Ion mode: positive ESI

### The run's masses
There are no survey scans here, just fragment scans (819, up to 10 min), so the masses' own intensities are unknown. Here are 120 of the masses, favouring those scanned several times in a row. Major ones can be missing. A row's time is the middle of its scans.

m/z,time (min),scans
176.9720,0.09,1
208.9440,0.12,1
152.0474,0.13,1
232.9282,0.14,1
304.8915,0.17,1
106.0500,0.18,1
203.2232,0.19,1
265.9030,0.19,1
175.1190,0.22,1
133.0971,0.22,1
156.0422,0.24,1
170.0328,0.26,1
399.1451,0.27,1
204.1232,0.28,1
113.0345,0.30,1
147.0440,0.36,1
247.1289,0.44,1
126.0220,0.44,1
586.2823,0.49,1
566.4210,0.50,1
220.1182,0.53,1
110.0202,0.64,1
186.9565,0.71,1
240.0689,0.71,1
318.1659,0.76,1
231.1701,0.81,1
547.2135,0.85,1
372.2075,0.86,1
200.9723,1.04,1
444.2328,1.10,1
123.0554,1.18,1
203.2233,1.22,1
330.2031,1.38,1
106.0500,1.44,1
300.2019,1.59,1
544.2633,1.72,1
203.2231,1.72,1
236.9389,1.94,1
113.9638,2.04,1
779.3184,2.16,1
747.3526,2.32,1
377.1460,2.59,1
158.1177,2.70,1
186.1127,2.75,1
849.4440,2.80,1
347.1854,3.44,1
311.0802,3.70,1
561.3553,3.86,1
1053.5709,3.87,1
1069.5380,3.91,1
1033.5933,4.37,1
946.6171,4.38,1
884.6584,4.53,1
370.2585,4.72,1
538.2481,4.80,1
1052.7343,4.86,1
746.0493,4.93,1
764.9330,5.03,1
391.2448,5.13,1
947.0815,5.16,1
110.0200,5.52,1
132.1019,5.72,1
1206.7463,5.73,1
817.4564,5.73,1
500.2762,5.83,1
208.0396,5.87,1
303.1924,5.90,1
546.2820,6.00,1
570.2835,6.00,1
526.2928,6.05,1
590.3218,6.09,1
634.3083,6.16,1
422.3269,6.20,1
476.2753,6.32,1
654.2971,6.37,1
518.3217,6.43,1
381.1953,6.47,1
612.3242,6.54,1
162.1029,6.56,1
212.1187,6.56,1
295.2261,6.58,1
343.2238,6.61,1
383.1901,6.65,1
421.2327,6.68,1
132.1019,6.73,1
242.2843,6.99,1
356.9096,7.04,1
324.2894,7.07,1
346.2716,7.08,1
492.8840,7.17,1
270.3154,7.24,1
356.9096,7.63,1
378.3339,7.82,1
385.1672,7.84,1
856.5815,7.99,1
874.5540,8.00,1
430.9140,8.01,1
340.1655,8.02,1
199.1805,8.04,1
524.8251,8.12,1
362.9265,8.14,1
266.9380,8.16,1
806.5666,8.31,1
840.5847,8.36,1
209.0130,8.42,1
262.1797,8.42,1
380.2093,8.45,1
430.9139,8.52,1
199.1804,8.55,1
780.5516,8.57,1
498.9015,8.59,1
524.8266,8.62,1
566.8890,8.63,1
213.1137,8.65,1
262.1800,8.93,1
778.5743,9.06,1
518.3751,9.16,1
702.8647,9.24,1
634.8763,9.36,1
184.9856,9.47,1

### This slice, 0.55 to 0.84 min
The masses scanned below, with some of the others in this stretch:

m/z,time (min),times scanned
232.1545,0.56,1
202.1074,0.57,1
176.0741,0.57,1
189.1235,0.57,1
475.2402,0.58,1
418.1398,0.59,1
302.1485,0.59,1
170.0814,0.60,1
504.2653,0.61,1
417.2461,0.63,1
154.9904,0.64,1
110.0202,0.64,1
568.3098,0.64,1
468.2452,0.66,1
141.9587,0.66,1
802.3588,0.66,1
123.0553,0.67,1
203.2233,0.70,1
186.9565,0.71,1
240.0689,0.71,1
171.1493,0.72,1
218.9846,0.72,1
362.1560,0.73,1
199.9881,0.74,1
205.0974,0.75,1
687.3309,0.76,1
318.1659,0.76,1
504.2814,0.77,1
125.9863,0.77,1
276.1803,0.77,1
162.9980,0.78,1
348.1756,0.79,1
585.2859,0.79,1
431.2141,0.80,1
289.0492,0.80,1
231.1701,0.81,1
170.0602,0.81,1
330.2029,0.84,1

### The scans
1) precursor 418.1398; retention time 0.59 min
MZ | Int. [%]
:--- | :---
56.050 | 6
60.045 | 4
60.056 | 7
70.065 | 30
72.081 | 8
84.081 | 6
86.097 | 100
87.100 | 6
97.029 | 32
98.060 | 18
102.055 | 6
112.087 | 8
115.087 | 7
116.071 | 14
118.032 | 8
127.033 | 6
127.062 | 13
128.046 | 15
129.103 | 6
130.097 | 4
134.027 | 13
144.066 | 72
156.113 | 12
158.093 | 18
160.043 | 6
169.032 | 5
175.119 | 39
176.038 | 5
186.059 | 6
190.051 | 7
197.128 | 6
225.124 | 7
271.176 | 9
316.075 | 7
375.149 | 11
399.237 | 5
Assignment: By mass alone: 158.093 C6H12N3O2+, 156.113 C7H14N3O+, 144.066 C6H10NO3+, 129.103 C6H13N2O+, 116.071 C5H10NO2+, 115.087 C5H11N2O+, 112.087 C5H10N3+, 102.055 C4H8NO2+, 98.060 C5H8NO+, 97.029 C5H5O2+, 86.097 C5H12N+, 84.081 C5H10N+, 72.081 C4H10N+, 70.065 C4H8N+, 56.050 C3H6N+.

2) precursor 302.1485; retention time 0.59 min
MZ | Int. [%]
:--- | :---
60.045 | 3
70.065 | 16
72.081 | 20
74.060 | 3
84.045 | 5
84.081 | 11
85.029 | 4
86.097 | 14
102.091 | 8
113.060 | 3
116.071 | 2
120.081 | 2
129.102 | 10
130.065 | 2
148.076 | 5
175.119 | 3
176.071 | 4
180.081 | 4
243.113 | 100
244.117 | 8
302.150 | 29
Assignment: Likely formula C16H19N3O3 ([M+H]+, ion C16H20N3O3+). Estimated probability 0.72.
Peak assignments: 70.065 C4H8N+; 72.081 C4H10N+; 84.045 C4H6NO+; 84.081 C5H10N+; 85.029 C4H5O2+; 86.097 C5H12N+; 102.091 C5H12NO+; 129.102 C6H13N2O+; 148.076 C9H10NO+; 176.071 C10H10NO2+; 243.113 C14H15N2O2+ (C2H5NO lost); 302.150 C16H20N3O3+ (precursor)

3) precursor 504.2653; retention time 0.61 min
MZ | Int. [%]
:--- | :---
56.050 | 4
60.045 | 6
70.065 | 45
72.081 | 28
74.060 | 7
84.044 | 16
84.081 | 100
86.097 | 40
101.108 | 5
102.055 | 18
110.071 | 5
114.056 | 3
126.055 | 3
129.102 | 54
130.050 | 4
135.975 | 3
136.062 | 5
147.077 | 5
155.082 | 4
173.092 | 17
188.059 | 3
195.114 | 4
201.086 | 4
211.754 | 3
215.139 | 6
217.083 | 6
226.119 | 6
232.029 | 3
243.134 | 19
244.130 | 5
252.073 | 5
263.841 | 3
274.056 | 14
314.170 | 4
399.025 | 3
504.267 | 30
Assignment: Best ion formula, uncertain: C21H38N5O9+. Another ion of the same compound would help confirm this. Estimated probability 0.54.
Peak assignments: 56.050 C3H6N+; 60.045 C2H6NO+; 70.065 C4H8N+; 72.081 C4H10N+; 74.060 C3H8NO+; 84.044 C4H6NO+; 84.081 C5H10N+; 86.097 C5H12N+; 101.108 C5H13N2+; 102.055 C4H8NO2+; 110.071 C5H8N3+; 129.102 C6H13N2O+; 130.050 C5H8NO3+; 136.062 C5H6N5+; 147.077 C5H11N2O3+; 173.092 C7H13N2O3+; 195.114 C10H15N2O2+; 201.086 C8H13N2O4+; 215.139 C10H19N2O3+; 217.083 C8H13N2O5+; 226.119 C10H16N3O3+; 243.134 C11H19N2O4+; 244.130 C10H18N3O4+; 274.056 C10H12NO8+; 314.170 C14H24N3O5+; 504.267 C21H38N5O9+ (precursor)

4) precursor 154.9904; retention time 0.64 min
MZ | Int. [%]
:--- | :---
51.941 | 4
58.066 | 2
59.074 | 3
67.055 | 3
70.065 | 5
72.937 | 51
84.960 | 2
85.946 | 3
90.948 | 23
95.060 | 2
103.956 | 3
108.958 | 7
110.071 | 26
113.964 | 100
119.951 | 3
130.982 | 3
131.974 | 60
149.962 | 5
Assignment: Reads as inorganic or metal-containing ion. Estimated probability 0.80.

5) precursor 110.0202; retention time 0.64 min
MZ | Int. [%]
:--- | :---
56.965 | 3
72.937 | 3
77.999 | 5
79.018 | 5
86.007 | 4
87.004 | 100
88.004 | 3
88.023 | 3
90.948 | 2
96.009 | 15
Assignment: Reads as inorganic or metal-containing ion. Estimated probability 0.92.

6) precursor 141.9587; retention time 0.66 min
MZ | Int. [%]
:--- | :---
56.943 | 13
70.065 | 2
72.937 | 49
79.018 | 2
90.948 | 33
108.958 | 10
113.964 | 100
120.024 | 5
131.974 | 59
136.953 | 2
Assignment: Reads as inorganic or metal-containing ion. Estimated probability 0.80.

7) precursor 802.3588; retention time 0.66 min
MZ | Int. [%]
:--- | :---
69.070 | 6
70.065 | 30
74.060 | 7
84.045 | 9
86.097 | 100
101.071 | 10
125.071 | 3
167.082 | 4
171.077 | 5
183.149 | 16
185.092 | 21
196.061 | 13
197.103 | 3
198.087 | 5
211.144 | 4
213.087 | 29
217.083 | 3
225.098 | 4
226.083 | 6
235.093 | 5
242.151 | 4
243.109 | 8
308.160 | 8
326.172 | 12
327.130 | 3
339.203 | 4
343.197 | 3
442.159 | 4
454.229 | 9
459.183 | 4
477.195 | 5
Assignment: Likely formula C32H51N9O15 ([M+H]+, ion C32H52N9O15+). Estimated probability 0.76.
Peak assignments: 69.070 C5H9+; 70.065 C4H8N+; 74.060 C3H8NO+; 84.045 C4H6NO+; 86.097 C5H12N+; 101.071 C4H9N2O+; 171.077 C7H11N2O3+; 183.149 C10H19N2O+; 185.092 C8H13N2O3+; 196.061 C9H10NO4+; 198.087 C8H12N3O3+; 213.087 C9H13N2O4+; 308.160 C15H22N3O4+
Chance of each structure for C32H51N9O15 [M+H]+: CCC(C)C(NC(=O)C1CCCN1C(=O)C(N)CC(=O)O)C(=O)NC(CCC(N)=O)C(=O)NC(CC(N)=O)C(=O)NC(C(=O)NC(CC(=O)O)C(=O)O)C(C)O (in silico) 17%; none of these 83%

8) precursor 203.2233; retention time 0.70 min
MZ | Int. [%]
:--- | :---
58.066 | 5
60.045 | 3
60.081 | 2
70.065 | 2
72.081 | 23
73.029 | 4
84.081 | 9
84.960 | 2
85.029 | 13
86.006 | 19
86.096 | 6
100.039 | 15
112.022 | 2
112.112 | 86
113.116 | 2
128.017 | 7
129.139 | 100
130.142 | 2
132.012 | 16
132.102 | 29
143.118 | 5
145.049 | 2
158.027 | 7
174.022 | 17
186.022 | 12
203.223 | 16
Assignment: [M+H]+ of C10H26N4: Spermine, NCCCNCCCCNCCCN. Some main peaks are unassigned, so the spectrum may be mixed.

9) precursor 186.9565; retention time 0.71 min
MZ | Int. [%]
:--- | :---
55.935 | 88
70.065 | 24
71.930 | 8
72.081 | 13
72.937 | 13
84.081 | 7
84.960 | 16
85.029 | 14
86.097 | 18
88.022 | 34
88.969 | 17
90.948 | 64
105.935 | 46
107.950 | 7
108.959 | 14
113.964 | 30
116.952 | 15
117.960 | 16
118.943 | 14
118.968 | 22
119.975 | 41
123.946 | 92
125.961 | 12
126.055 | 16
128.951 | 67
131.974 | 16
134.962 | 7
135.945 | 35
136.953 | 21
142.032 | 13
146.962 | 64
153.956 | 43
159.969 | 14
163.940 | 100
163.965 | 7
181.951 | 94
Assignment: Reads as inorganic or metal-containing ion. Estimated probability 0.80.

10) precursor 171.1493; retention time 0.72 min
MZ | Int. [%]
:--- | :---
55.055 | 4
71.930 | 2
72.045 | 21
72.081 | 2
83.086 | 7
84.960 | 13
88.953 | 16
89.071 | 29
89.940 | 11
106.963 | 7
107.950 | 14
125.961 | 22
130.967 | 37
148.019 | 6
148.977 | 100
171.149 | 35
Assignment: Best ion formula, uncertain: C9H19N2O+. Some main peaks are unassigned, so the spectrum may be mixed.

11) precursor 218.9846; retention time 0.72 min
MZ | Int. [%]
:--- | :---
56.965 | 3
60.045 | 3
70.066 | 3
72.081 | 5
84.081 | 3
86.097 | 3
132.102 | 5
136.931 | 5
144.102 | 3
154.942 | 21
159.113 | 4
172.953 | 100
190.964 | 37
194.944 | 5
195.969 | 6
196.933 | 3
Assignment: Reads as inorganic or metal-containing ion. Estimated probability 0.80.

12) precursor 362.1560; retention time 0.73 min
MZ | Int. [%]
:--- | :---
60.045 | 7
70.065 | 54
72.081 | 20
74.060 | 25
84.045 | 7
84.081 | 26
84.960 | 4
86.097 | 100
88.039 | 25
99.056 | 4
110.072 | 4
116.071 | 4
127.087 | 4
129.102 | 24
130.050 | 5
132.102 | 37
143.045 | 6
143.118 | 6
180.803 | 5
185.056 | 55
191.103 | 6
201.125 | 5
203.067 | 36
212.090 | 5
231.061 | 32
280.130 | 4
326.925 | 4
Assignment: Likely formula C14H23N3O8 ([M+H]+, ion C14H24N3O8+). Estimated probability 0.91. Class: Polypeptides.
Peak assignments: 60.045 C2H6NO+; 70.065 C4H8N+; 72.081 C4H10N+; 74.060 C3H8NO+; 84.045 C4H6NO+; 84.081 C5H10N+; 86.097 C5H12N+; 88.039 C3H6NO2+; 110.072 C5H8N3+; 116.071 C5H10NO2+; 127.087 C6H11N2O+; 129.102 C6H13N2O+; 130.050 C5H8NO3+; 132.102 C6H14NO2+; 143.045 C5H7N2O3+; 143.118 C7H15N2O+; 185.056 C7H9N2O4+; 191.103 C7H15N2O4+; 203.067 C7H11N2O5+; 231.061 C8H11N2O6+; 280.130 C13H18N3O4+
Chance of each structure for C14H23N3O8 [M+H]+: Asp-Asp-Ile, CCC(C)C(NC(=O)C(CC(=O)O)NC(=O)C(N)CC(=O)O)C(=O)O 15%; Asp-Asp-Leu, CC(C)CC(NC(=O)C(CC(=O)O)NC(=O)C(N)CC(=O)O)C(=O)O 14%; none of these 71%

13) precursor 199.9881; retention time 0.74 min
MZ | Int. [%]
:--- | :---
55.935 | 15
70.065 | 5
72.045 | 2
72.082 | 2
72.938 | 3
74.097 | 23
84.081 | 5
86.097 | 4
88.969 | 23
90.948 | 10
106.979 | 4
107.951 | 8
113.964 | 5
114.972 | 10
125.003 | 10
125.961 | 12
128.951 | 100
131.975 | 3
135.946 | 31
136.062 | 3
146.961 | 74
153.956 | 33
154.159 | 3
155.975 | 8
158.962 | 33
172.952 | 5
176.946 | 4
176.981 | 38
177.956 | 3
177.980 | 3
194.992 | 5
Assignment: Reads as inorganic or metal-containing ion. Estimated probability 0.80.

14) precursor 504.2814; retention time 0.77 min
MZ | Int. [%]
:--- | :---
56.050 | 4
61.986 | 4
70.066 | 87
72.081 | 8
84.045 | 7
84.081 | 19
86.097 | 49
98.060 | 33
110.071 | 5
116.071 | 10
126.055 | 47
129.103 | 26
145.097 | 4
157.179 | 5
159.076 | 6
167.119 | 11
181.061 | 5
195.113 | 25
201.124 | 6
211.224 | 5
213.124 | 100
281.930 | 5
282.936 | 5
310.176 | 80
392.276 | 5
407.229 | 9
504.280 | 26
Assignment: [M+H]+ of C25H37N5O6; probably O=C(O)C1CCCN1C(=O)C1CCCN1C(=O)C1CCCN1C(=O)C1CCCN1C(=O)C1CCCN1 or a near isomer. Estimated probability 0.76.
Peak assignments: 56.050 C3H6N+; 70.066 C4H8N+; 72.081 C4H10N+; 84.045 C4H6NO+; 84.081 C5H10N+; 86.097 C5H12N+; 98.060 C5H8NO+; 110.071 C5H8N3+; 116.071 C5H10NO2+; 126.055 C6H8NO2+; 129.103 C6H13N2O+; 145.097 C6H13N2O2+; 159.076 C6H11N2O3+; 167.119 C9H15N2O+; 181.061 C8H9N2O3+; 195.113 C10H15N2O2+; 201.124 C9H17N2O3+; 213.124 C10H17N2O3+; 310.176 C15H24N3O4+; 407.229 C20H31N4O5+ (C5H7NO lost); 504.280 C25H38N5O6+ (precursor)

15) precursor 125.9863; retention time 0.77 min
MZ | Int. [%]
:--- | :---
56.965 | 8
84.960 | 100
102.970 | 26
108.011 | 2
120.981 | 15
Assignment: Probably not a sample metabolite as such: calcium adduct ion, CaC3H4NO2+. Estimated probability 0.65.

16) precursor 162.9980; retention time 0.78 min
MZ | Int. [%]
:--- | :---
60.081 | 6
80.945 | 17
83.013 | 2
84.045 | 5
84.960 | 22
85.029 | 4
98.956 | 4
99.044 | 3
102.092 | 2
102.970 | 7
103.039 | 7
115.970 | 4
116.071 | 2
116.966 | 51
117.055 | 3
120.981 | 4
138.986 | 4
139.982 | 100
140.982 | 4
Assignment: Reads as inorganic or metal-containing ion. A better scan would help confirm this. Estimated probability 0.78.

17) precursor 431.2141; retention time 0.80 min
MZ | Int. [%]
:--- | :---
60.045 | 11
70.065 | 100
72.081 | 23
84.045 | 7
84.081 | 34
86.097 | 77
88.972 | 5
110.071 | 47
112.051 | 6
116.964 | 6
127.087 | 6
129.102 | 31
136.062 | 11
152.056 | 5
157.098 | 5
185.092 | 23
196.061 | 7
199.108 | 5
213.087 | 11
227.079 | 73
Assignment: Best ion formula, uncertain: C18H31N4O8+. This spectrum alone may not be enough to confirm it. Estimated probability 0.57.
Peak assignments: 60.045 C2H6NO+; 70.065 C4H8N+; 72.081 C4H10N+; 84.045 C4H6NO+; 84.081 C5H10N+; 86.097 C5H12N+; 110.071 C5H8N3+; 112.051 C4H6N3O+; 127.087 C6H11N2O+; 129.102 C6H13N2O+; 152.056 C4H10NO5+; 157.098 C7H13N2O2+; 185.092 C8H13N2O3+; 196.061 C9H10NO4+; 199.108 C9H15N2O3+; 213.087 C9H13N2O4+; 227.079 C10H13NO5+•
Chance of each structure for C18H30N4O8 [M+H]+: CC(C)C(N)C(=O)N1CCCC1C(=O)NC(CO)C(=O)NC(CCC(=O)O)C(=O)O (in silico) 11%; none of these 89%

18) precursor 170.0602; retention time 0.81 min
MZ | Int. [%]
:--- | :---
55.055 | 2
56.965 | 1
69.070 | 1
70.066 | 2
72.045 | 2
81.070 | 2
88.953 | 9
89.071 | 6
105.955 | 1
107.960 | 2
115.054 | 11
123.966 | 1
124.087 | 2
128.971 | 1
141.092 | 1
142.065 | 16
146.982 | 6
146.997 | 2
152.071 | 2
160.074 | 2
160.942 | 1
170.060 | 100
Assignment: Tentatively Indoleacrylic acid, O=C(O)C=Cc1c[nH]c2ccccc12 (C11H9NO2, [M+H-H2O]+).

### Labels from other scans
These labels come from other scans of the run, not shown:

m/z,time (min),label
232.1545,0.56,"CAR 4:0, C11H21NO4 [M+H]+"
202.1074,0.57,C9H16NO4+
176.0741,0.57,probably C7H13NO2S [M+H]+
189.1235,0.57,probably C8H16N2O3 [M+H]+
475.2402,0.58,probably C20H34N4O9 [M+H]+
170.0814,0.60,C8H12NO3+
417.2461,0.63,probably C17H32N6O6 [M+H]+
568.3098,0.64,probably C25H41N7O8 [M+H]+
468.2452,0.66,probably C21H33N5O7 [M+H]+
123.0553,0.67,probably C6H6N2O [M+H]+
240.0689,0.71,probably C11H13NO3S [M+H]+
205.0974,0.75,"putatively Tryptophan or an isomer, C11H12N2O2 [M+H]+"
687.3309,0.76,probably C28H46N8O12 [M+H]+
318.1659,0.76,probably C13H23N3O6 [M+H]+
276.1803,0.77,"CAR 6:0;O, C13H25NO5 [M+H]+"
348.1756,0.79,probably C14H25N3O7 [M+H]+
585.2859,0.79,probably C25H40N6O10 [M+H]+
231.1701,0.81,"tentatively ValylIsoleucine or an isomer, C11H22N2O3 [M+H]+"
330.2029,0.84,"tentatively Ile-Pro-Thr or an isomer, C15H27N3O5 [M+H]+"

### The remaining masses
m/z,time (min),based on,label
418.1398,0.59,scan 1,unassigned
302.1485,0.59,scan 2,probably C16H19N3O3 [M+H]+
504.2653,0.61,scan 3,tentatively C21H38N5O9+
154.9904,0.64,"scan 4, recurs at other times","probably an inorganic or metal-containing ion (perhaps background, or a peak's tail)"
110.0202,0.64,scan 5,probably an inorganic or metal-containing ion
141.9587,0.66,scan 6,probably an inorganic or metal-containing ion
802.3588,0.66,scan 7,probably C32H51N9O15 [M+H]+
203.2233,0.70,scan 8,"likely Spermine, C10H26N4 [M+H]+ (the spectrum may be mixed)"
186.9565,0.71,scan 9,probably an inorganic or metal-containing ion
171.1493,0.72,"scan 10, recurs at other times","tentatively C9H19N2O+ (the spectrum may be mixed) (perhaps background, or a peak's tail)"
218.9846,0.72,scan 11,probably an inorganic or metal-containing ion
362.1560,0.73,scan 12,probably C14H23N3O8 [M+H]+
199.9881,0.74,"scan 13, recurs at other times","probably an inorganic or metal-containing ion (perhaps background, or a peak's tail)"
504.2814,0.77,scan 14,"likely O=C(O)C1CCCN1C(=O)C1CCCN1C(=O)C1CCCN1C(=O)C1CCCN1C(=O)C1CCCN1 or an isomer, C25H37N5O6 [M+H]+"
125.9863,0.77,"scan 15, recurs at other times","probably a calcium adduct ion (perhaps background, or a peak's tail)"
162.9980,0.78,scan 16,probably an inorganic or metal-containing ion
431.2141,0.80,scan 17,tentatively C18H31N4O8+
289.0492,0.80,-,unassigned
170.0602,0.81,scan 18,"tentatively Indoleacrylic acid, C11H9NO2 [M+H-H2O]+"